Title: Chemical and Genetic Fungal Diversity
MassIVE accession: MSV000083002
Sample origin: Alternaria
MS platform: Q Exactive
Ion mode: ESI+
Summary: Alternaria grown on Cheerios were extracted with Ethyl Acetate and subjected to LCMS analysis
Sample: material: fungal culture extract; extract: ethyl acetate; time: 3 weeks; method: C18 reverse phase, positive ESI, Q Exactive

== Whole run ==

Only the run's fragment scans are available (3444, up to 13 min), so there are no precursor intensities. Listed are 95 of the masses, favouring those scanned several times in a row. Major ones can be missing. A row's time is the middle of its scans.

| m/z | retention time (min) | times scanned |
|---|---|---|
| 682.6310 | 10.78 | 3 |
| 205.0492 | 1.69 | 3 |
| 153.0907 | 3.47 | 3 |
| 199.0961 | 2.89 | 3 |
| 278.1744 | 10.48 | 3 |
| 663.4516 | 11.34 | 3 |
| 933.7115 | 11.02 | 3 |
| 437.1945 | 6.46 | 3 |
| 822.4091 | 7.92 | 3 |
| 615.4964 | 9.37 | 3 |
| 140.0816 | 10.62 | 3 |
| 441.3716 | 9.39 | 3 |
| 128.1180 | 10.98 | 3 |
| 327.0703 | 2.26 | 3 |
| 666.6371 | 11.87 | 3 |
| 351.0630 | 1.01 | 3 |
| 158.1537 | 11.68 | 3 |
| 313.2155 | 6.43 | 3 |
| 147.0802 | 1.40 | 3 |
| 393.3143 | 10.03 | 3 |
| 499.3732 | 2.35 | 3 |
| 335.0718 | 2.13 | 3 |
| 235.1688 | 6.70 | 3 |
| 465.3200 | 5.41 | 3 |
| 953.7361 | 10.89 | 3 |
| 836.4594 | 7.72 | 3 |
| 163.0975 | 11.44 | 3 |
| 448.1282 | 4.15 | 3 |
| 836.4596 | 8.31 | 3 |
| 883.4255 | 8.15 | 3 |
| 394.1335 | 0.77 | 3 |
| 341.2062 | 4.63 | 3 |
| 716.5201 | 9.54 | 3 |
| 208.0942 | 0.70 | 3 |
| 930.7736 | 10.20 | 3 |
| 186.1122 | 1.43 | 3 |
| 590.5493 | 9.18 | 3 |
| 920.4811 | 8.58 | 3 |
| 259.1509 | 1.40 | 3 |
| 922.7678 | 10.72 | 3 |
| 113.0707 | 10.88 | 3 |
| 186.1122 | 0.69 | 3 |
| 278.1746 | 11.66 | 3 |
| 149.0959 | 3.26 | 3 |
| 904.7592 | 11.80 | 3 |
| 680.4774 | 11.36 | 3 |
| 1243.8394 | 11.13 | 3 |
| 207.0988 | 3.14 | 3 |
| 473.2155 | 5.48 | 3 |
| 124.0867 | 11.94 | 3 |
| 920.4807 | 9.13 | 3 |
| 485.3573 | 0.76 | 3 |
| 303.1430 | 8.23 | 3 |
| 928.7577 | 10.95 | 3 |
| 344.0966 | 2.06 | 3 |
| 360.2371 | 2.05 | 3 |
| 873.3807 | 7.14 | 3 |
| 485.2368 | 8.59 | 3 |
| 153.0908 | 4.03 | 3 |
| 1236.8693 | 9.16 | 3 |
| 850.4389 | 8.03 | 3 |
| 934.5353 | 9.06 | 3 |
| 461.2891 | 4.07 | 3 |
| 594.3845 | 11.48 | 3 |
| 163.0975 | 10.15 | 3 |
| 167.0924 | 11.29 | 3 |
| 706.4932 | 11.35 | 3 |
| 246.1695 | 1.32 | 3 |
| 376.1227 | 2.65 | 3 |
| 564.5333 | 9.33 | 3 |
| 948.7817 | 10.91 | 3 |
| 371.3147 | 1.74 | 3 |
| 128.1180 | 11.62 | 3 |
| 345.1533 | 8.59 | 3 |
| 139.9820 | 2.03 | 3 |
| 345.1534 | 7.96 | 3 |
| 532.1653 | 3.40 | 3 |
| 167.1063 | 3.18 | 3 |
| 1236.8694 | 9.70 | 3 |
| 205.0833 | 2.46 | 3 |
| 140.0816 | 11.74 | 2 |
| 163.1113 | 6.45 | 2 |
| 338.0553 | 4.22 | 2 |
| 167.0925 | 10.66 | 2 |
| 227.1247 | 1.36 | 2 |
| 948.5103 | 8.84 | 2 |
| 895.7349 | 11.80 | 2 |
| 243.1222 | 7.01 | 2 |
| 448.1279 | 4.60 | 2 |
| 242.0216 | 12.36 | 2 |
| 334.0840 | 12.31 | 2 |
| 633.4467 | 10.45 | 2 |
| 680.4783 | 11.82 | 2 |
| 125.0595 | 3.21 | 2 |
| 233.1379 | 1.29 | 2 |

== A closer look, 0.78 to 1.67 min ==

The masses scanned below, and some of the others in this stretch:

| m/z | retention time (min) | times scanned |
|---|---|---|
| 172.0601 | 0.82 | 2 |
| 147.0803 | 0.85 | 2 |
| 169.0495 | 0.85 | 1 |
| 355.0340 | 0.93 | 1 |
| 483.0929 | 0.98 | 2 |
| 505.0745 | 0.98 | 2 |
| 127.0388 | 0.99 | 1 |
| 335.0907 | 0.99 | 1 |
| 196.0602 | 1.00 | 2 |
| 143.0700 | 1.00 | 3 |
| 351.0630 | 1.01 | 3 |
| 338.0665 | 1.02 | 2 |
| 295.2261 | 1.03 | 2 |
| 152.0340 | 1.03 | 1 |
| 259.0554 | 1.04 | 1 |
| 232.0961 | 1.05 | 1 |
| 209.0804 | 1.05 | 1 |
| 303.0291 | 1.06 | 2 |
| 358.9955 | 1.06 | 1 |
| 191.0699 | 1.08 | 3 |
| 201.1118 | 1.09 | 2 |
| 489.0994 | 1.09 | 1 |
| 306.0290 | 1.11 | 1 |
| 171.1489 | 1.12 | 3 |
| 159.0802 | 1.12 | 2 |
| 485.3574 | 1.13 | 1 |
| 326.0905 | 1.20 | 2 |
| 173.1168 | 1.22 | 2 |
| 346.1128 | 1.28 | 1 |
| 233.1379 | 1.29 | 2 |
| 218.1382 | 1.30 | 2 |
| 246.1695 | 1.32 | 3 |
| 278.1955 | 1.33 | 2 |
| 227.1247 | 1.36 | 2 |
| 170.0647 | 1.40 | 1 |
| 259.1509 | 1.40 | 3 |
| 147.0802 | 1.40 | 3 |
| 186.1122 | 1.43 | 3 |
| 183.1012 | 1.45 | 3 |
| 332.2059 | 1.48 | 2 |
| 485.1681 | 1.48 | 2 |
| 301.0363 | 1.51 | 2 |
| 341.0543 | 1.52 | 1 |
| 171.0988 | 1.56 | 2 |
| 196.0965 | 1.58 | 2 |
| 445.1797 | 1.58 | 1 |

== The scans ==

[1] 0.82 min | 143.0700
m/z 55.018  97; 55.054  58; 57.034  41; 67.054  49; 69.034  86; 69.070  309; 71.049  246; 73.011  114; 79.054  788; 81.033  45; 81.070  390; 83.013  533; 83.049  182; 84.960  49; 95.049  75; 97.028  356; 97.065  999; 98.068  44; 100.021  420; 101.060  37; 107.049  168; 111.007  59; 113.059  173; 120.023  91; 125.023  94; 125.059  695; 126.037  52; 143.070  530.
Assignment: The ion is C7H11O3+. Estimated probability 1.00.
Peaks:
- 55.018 = C3H3O+ loss of C4H8O2
- 55.054 = C4H7+ loss of C3H4O3
- 57.034 = C3H5O+ loss of C4H6O2
- 67.054 = C5H7+ loss of C2H4O3
- 69.034 = C4H5O+ loss of C3H6O2
- 69.070 = C5H9+ loss of C2H2O3
- 71.049 = C4H7O+ loss of C3H4O2
- 79.054 = C6H7+ loss of CH2O2 + H2O
- 81.033 = C5H5O+ loss of C2H6O2
- 81.070 = C6H9+ loss of CH2O3
- 83.013 = C4H3O2+ loss of C3H8O
- 83.049 = C5H7O+ loss of C2H4O2
- 95.049 = C6H7O+ loss of CH4O2
- 97.028 = C5H5O2+ loss of C2H6O
- 97.065 = C6H9O+ loss of CH2O2
- 107.049 = C7H7O+ loss of 2 H2O
- 113.059 = C6H9O2+ loss of CH2O
- 125.059 = C7H9O2+ loss of H2O
- 143.070 = precursor

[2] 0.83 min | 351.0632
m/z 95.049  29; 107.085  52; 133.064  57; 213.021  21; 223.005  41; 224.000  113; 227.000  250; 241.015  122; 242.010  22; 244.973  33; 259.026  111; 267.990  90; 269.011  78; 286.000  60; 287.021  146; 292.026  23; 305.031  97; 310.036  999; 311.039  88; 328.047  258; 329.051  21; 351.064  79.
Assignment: Reads as iron adduct ion (FeC14H19N2O5+). Estimated probability 0.74.

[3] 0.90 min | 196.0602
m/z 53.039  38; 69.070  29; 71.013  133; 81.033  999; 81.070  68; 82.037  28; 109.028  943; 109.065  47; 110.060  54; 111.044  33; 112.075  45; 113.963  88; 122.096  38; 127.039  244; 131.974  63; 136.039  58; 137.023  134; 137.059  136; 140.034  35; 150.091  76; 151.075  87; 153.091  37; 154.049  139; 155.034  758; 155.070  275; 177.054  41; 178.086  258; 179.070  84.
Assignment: The ion is C9H10NO4+. Estimated probability 0.97.
Peaks:
- 71.013 = C3H3O2+ loss of C6H7NO2
- 81.033 = C5H5O+ loss of C4H5NO3
- 81.070 = C6H9+ loss of C3HNO4
- 109.028 = C6H5O2+ loss of C3H5NO2
- 109.065 = C7H9O+ loss of C2HNO3
- 110.060 = C6H8NO+ loss of C3H2O3
- 112.075 = C6H10NO+ loss of C3O3
- 127.039 = C6H7O3+ loss of C3H3NO
- 136.039 = C7H6NO2+ loss of C2H4O2
- 137.023 = C7H5O3+ loss of C2H5NO
- 137.059 = C8H9O2+ loss of CHNO2
- 154.049 = C7H8NO3+ loss of C2H2O
- 155.034 = C7H7O4+ loss of C2H3N

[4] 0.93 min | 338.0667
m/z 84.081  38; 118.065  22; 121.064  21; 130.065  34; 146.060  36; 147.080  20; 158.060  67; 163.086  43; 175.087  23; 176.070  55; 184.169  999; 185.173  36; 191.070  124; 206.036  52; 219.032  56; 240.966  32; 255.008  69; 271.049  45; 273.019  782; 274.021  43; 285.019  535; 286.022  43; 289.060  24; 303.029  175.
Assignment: C12H18Cl2N3O4+; most likely C12H14Cl2N2O4 as [M+NH4]+. No structure assigned. Estimated probability 0.83. Class: Benzene and substituted derivatives.
Peaks:
- 158.060 = C10H8NO+
- 163.086 = C9H11N2O+ loss of C3H7Cl2NO3
- 176.070 = C10H10NO2+
- 191.070 = C11H11O3+
- 206.036 = C11H9ClNO+
- 219.032 = C11H8ClN2O+
- 255.008 = C11H9Cl2N2O+
- 271.049 = C10H17Cl2O4+ loss of C2HN3
- 273.019 = C11H11Cl2N2O2+
- 285.019 = C12H11Cl2N2O2+ loss of 2 H2O + NH3
- 303.029 = C12H13Cl2N2O3+ loss of H2O + NH3
Candidates for C12H14Cl2N2O4 [M+NH4]+, with the chance of each:
- NC(=O)c1ccc(C(O)C(CO)NC(=O)C(Cl)Cl)cc1 0.18
- O=CNc1ccc(C(O)C(CO)NC(=O)C(Cl)Cl)cc1 (in silico) 0.12
- not listed 0.70

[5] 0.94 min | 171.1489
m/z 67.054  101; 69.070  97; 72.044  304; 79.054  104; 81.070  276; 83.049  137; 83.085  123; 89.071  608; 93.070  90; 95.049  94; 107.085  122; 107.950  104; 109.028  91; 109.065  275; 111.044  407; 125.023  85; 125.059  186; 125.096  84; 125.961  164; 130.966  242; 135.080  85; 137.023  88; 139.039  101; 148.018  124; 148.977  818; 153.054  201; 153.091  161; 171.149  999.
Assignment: Tentative composition C9H19N2O+. This scan alone may not settle the call.

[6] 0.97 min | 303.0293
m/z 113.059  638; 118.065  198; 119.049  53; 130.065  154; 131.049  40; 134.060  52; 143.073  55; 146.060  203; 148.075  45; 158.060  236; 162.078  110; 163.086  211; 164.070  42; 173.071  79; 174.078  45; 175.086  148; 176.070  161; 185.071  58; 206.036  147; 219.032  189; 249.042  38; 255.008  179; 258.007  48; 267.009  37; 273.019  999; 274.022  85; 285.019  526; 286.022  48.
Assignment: Appears at about the same time as scan 4, and together they fit one molecule, C12H14Cl2N2O4, as [M+NH4]+ there and [M+H-H2O]+ here. The ion is then C12H13Cl2N2O3+.
Peaks:
- 113.059 = C6H9O2+ loss of C6H4Cl2N2O
- 118.065 = C8H8N+ loss of C4H5Cl2NO3
- 119.049 = C8H7O+ loss of C4H6Cl2N2O2
- 130.065 = C9H8N+ loss of C3H5Cl2NO3
- 131.049 = C9H7O+ loss of C3H6Cl2N2O2
- 134.060 = C8H8NO+ loss of C4H5Cl2NO2
- 146.060 = C9H8NO+ loss of C3H5Cl2NO2
- 148.075 = C9H10NO+ loss of C3H3Cl2NO2
- 158.060 = C10H8NO+ loss of C2H5Cl2NO2
- 162.078 = C9H10N2O+•
- 163.086 = C9H11N2O+ loss of C3H2Cl2O2
- 164.070 = C9H10NO2+ loss of C3H3Cl2NO
- 173.071 = C10H9N2O+ loss of C2H4Cl2O2
- 175.086 = C10H11N2O+ loss of C2H2Cl2O2
- 176.070 = C10H10NO2+ loss of C2H3Cl2NO
- 185.071 = C11H9N2O+
- 206.036 = C11H9ClNO+ loss of CH4ClNO2
- 219.032 = C11H8ClN2O+
- 255.008 = C11H9Cl2N2O+ loss of CH4O2
- 258.007 = C11H10Cl2NO2+ loss of CH3NO
- 273.019 = C11H11Cl2N2O2+ loss of CH2O
- 285.019 = C12H11Cl2N2O2+ loss of H2O

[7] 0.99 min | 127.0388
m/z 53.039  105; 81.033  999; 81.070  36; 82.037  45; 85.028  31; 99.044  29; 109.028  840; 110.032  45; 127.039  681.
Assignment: The ion is C6H7O3+. Estimated probability 1.00.
Peaks:
- 53.039 = C4H5+ loss of C2H2O3
- 81.033 = C5H5O+ loss of CH2O2
- 109.028 = C6H5O2+ loss of H2O
- 127.039 = precursor

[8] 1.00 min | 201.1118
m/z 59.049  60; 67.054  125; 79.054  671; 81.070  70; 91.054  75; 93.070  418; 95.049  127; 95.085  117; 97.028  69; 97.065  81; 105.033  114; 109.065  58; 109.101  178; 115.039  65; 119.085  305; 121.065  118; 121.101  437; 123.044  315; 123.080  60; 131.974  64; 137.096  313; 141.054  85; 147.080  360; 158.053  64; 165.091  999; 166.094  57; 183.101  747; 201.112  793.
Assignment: The ion is C10H17O4+. Estimated probability 1.00.
Peaks:
- 59.049 = C3H7O+ loss of C7H10O3
- 67.054 = C5H7+ loss of C5H10O4
- 79.054 = C6H7+ loss of C4H10O4
- 81.070 = C6H9+ loss of C4H8O4
- 91.054 = C7H7+
- 93.070 = C7H9+ loss of C3H8O4
- 95.049 = C6H7O+ loss of C4H10O3
- 95.085 = C7H11+ loss of C3H6O4
- 97.028 = C5H5O2+ loss of C5H12O2
- 97.065 = C6H9O+ loss of C4H8O3
- 105.033 = C7H5O+
- 109.065 = C7H9O+ loss of C3H8O3
- 109.101 = C8H13+ loss of C2H4O4
- 115.039 = C5H7O3+ loss of C5H10O
- 119.085 = C9H11+
- 121.065 = C8H9O+
- 121.101 = C9H13+ loss of CH4O4
- 123.044 = C7H7O2+
- 123.080 = C8H11O+ loss of C2H6O3
- 137.096 = C9H13O+ loss of CH2O2 + H2O
- 141.054 = C7H9O3+ loss of C3H8O
- 147.080 = C10H11O+ loss of 3 H2O
- 165.091 = C10H13O2+ loss of 2 H2O
- 183.101 = C10H15O3+ loss of H2O
- 201.112 = precursor

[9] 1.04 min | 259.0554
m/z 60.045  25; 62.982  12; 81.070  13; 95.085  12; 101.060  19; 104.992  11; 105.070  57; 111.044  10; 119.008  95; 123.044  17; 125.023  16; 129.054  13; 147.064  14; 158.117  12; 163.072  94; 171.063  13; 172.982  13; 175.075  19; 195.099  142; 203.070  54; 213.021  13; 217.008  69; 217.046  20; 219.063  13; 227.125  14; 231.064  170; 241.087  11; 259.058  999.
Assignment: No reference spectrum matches. Formula: undetermined. Mass differences fit C3H6 to 217.008. Fragments with one fitting formula: 129.054 C6H9O3+, 125.023 C6H5O3+, 105.070 C8H9+, 101.060 C5H9O2+, 60.045 C2H6NO+.

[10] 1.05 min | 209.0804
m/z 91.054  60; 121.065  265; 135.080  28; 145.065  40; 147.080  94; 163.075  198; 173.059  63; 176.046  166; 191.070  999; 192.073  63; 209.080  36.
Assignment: Level 3: related to the [M+H]+ ion of 1-[4-hydroxy-3-(2-hydroxyethyl)phenyl]ethanone, CC(=O)c1ccc(O)c(CCO)c1, with +CO (+27.9949 Da). Formula C11H12O4, [M+H]+. The link is tentative.
Peaks:
- 91.054 = C7H7+ loss of C4H6O4
- 121.065 = C8H9O+ loss of C3H4O3
- 135.080 = C9H11O+ loss of C2H2O3
- 145.065 = C10H9O+ loss of CH2O2 + H2O
- 163.075 = C10H11O2+ loss of CH2O2
- 173.059 = C11H9O2+ loss of 2 H2O
- 176.046 = C10H8O3+•
- 191.070 = C11H11O3+ loss of H2O
- 209.080 = precursor

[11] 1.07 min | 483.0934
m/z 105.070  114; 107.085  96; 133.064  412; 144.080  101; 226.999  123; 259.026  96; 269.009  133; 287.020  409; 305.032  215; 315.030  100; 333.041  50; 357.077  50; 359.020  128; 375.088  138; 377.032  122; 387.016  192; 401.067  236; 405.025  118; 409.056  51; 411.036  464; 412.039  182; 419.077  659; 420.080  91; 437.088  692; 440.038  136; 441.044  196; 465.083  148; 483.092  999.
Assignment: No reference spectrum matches. Formula candidates: C20H20N4NaO7S+, score 0.17. Mass differences fit H2O to 465.083, CH2O2 to 437.088, CH2O2 + H2O to 419.077. Fragments with one fitting formula: 144.080 C10H10N+, 107.085 C8H11+, 105.070 C8H9+.

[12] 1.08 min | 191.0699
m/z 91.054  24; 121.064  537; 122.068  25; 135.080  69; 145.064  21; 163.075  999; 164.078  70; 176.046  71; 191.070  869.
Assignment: The ion is C11H11O3+. Estimated probability 1.00.
Peaks:
- 121.064 = C8H9O+ loss of C3H2O2
- 135.080 = C9H11O+ loss of C2O2
- 163.075 = C10H11O2+ loss of CO
- 191.070 = precursor

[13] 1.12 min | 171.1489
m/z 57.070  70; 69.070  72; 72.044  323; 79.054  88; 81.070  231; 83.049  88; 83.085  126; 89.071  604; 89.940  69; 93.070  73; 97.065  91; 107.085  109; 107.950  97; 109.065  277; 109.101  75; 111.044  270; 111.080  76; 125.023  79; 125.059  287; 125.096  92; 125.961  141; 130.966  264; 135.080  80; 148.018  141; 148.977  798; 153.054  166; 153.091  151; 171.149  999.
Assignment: Tentative composition C9H19N2O+.

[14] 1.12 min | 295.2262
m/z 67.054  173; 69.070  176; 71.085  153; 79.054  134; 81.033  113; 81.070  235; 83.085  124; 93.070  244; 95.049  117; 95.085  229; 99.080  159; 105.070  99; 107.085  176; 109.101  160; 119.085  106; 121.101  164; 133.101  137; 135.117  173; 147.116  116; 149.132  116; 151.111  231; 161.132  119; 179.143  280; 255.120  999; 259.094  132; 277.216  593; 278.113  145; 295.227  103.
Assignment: C18H31O3+; most likely C18H30O3 as [M+H]+. No structure assigned. Estimated probability 0.84.
Peaks:
- 67.054 = C5H7+
- 69.070 = C5H9+
- 71.085 = C5H11+
- 79.054 = C6H7+
- 81.033 = C5H5O+
- 81.070 = C6H9+
- 83.085 = C6H11+
- 93.070 = C7H9+
- 95.049 = C6H7O+
- 95.085 = C7H11+
- 99.080 = C6H11O+ loss of C12H20O2
- 105.070 = C8H9+ loss of C10H22O3
- 107.085 = C8H11+ loss of C10H20O3
- 109.101 = C8H13+ loss of C10H18O3
- 119.085 = C9H11+ loss of C9H20O3
- 121.101 = C9H13+ loss of C9H18O3
- 133.101 = C10H13+ loss of C8H18O3
- 135.117 = C10H15+ loss of C8H16O3
- 147.116 = C11H15+ loss of C7H16O3
- 149.132 = C11H17+ loss of C7H14O3
- 151.111 = C10H15O+ loss of C8H16O2
- 161.132 = C12H17+ loss of C6H14O3
- 179.143 = C12H19O+ loss of C6H12O2
- 277.216 = C18H29O2+ loss of H2O
- 295.227 = precursor

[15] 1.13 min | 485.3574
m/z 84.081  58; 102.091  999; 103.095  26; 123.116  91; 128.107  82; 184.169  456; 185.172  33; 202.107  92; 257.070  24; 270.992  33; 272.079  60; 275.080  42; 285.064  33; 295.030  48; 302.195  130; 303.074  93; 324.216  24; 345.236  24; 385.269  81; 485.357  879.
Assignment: [M+H]+ of C26H48N2O6; a weak lead is CC1(C)CC(OC(=O)CCC(=O)OC2CC(C)(C)N(CCO)C(C)(C)C2)CC(C)(C)N1CCO or something close to it. Estimated probability 0.52. Class: Piperidines.
Peaks:
- 84.081 = C5H10N+
- 102.091 = C5H12NO+
- 123.116 = C9H15+
- 128.107 = C7H14NO+
- 184.169 = C11H22NO+
- 202.107 = C9H16NO4+
- 302.195 = C15H28NO5+ loss of C11H21NO
- 385.269 = C20H37N2O5+ loss of C6H12O
- 485.357 = precursor
Candidates for C26H48N2O6 [M+H]+, with the chance of each:
- CC1(C)CC(OC(=O)CCC(=O)OC2CC(C)(C)N(CCO)C(C)(C)C2)CC(C)(C)N1CCO 0.40
- CCON1C(C)(C)CC(OC(=O)CCC(=O)OC2CC(C)(C)N(OCC)C(C)(C)C2)CC1(C)C 0.03
- CC1(C)CC(O)CC(C)(C)N1CCOC(=O)CCC(=O)OC1CC(C)(C)N(CCO)C(C)(C)C1 (in silico) 0.03
- CC(O)N1C(C)(C)CC(OC(=O)CCC(=O)OC2CC(C)(C)N(C(C)O)C(C)(C)C2)CC1(C)C 0.03
- not listed 0.51

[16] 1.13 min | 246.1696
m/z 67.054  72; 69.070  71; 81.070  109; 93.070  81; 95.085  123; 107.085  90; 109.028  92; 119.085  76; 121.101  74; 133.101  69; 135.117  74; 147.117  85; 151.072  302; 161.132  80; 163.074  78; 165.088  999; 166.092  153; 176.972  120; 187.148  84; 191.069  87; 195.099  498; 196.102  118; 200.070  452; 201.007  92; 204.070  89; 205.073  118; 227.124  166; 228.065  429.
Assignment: The ion is C12H24NO4+. This scan alone may not settle the call. Much of the strong signal is not assigned to this ion.

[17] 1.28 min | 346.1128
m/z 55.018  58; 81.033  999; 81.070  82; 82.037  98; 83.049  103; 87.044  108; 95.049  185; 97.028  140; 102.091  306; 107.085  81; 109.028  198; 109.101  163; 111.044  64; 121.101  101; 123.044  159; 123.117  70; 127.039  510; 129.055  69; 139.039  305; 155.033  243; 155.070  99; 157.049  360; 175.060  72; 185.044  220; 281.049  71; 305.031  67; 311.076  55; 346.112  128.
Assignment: The ion is C14H20NO9+. Estimated probability 0.97.
Peaks:
- 55.018 = C3H3O+
- 81.033 = C5H5O+
- 81.070 = C6H9+
- 83.049 = C5H7O+
- 87.044 = C4H7O2+
- 95.049 = C6H7O+
- 97.028 = C5H5O2+
- 107.085 = C8H11+
- 109.028 = C6H5O2+
- 109.101 = C8H13+
- 111.044 = C6H7O2+
- 121.101 = C9H13+
- 123.044 = C7H7O2+
- 123.117 = C9H15+
- 127.039 = C6H7O3+
- 129.055 = C6H9O3+
- 139.039 = C7H7O3+
- 155.033 = C7H7O4+ loss of C7H13NO5
- 155.070 = C8H11O3+ loss of C6H9NO6
- 157.049 = C7H9O4+ loss of C7H11NO5
- 175.060 = C7H11O5+ loss of C7H9NO4
- 185.044 = C8H9O5+ loss of C6H11NO4
- 311.076 = C14H15O8+ loss of H2O + NH3
- 346.112 = precursor

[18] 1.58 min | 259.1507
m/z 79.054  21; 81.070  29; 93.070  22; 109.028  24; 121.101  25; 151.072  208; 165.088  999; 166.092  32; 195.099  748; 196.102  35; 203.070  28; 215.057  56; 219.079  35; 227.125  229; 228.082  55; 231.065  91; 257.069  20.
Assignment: C9H19N6O3+; most likely C9H18N6O3 as [M+H]+. No structure assigned. Estimated probability 0.96. Class: Triazines.
Peaks:
- 165.088 = C6H9N6+
- 195.099 = C7H11N6O+
- 227.125 = C8H15N6O2+ loss of CH4O
Candidates for C9H18N6O3 [M+H]+, with the chance of each:
- COCNc1nc(NCOC)nc(NCOC)n1 0.45
- COCNc1nc(N)nc(N(COC)COC)n1 0.24
- not listed 0.31

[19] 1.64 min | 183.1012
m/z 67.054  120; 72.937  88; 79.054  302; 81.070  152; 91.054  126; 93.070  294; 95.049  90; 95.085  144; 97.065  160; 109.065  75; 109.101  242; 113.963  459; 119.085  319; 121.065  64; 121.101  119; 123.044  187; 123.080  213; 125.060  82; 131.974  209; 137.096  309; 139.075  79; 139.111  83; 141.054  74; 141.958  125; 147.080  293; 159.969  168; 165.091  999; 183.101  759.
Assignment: The ion is C10H15O3+. Estimated probability 1.00.
Peaks:
- 67.054 = C5H7+ loss of C5H8O3
- 79.054 = C6H7+ loss of C4H8O3
- 81.070 = C6H9+ loss of C4H6O3
- 91.054 = C7H7+ loss of C3H8O3
- 93.070 = C7H9+ loss of C3H6O3
- 95.049 = C6H7O+ loss of C4H8O2
- 95.085 = C7H11+ loss of C3H4O3
- 97.065 = C6H9O+ loss of C4H6O2
- 109.065 = C7H9O+ loss of C3H6O2
- 109.101 = C8H13+ loss of C2H2O3
- 119.085 = C9H11+ loss of CH2O2 + H2O
- 121.065 = C8H9O+ loss of C2H6O2
- 121.101 = C9H13+ loss of CH2O3
- 123.044 = C7H7O2+ loss of C3H8O
- 123.080 = C8H11O+ loss of C2H4O2
- 125.060 = C7H9O2+ loss of C3H6O
- 137.096 = C9H13O+ loss of CH2O2
- 139.075 = C8H11O2+ loss of C2H4O
- 139.111 = C9H15O+ loss of CO2
- 141.054 = C7H9O3+ loss of C3H6
- 147.080 = C10H11O+ loss of 2 H2O
- 165.091 = C10H13O2+ loss of H2O
- 183.101 = precursor

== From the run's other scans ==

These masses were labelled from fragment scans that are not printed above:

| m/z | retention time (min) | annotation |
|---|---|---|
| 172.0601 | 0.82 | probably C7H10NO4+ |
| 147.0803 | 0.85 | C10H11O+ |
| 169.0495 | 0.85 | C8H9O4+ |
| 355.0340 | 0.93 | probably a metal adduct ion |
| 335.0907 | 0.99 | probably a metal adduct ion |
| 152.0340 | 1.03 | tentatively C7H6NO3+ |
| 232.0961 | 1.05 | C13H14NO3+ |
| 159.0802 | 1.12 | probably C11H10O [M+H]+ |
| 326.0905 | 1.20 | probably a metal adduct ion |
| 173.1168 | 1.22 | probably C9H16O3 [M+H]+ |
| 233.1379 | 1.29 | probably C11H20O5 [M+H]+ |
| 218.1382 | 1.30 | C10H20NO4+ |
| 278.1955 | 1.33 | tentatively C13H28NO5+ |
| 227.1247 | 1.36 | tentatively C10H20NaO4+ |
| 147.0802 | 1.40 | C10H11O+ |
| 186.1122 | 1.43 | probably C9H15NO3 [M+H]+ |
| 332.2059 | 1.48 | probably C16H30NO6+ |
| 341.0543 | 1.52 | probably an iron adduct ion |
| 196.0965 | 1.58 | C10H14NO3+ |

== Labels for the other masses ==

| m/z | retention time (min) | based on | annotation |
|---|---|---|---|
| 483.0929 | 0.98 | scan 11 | unknown |
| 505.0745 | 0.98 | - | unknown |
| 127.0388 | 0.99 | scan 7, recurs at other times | C6H7O3+ (perhaps background, or a peak's tail) |
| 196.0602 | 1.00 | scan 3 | C9H10NO4+ |
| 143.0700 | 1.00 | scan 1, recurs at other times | C7H11O3+ (perhaps background, or a peak's tail) |
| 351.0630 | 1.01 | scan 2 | probably an iron adduct ion |
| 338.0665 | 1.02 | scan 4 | probably C12H14Cl2N2O4 [M+NH4]+ |
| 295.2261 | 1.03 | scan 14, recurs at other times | probably C18H30O3 [M+H]+ (perhaps background, or a peak's tail) |
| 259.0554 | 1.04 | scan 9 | unknown |
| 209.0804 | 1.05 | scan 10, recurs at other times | probably C11H12O4 [M+H]+ (perhaps background, or a peak's tail) |
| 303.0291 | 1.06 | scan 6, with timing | probably [M+H-H2O]+ of the molecule that gives 338.0665 (C12H14Cl2N2O4) |
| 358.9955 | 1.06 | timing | probably [M+K]+ of the molecule that gives 338.0665 (C12H14Cl2N2O4) |
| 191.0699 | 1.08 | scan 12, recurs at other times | C11H11O3+ (perhaps background, or a peak's tail) |
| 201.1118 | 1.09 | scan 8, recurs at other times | C10H17O4+ (perhaps background, or a peak's tail) |
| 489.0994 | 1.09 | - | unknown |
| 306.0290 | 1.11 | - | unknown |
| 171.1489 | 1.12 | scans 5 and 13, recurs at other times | tentatively C9H19N2O+ (perhaps background, or a peak's tail) |
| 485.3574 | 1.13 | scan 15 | tentatively CC1(C)CC(OC(=O)CCC(=O)OC2CC(C)(C)N(CCO)C(C)(C)C2)CC(C)(C)N1CCO or an isomer, C26H48N2O6 [M+H]+, usually a lab contaminant |
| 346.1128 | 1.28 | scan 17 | C14H20NO9+ |
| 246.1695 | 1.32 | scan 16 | probably C12H24NO4+ (the spectrum may be mixed) |
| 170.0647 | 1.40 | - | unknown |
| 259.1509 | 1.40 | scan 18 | probably C9H18N6O3 [M+H]+ |
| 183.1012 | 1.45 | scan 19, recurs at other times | C10H15O3+ (perhaps background, or a peak's tail) |
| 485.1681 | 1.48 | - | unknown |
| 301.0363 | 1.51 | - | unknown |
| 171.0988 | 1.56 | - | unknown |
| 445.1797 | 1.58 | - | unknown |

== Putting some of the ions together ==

- At 1.02 min, 3 masses probably come from one molecule, C12H14Cl2N2O4: 338.0665 [M+NH4]+, 358.9955 [M+K]+ and 303.0291 [M+H-H2O]+.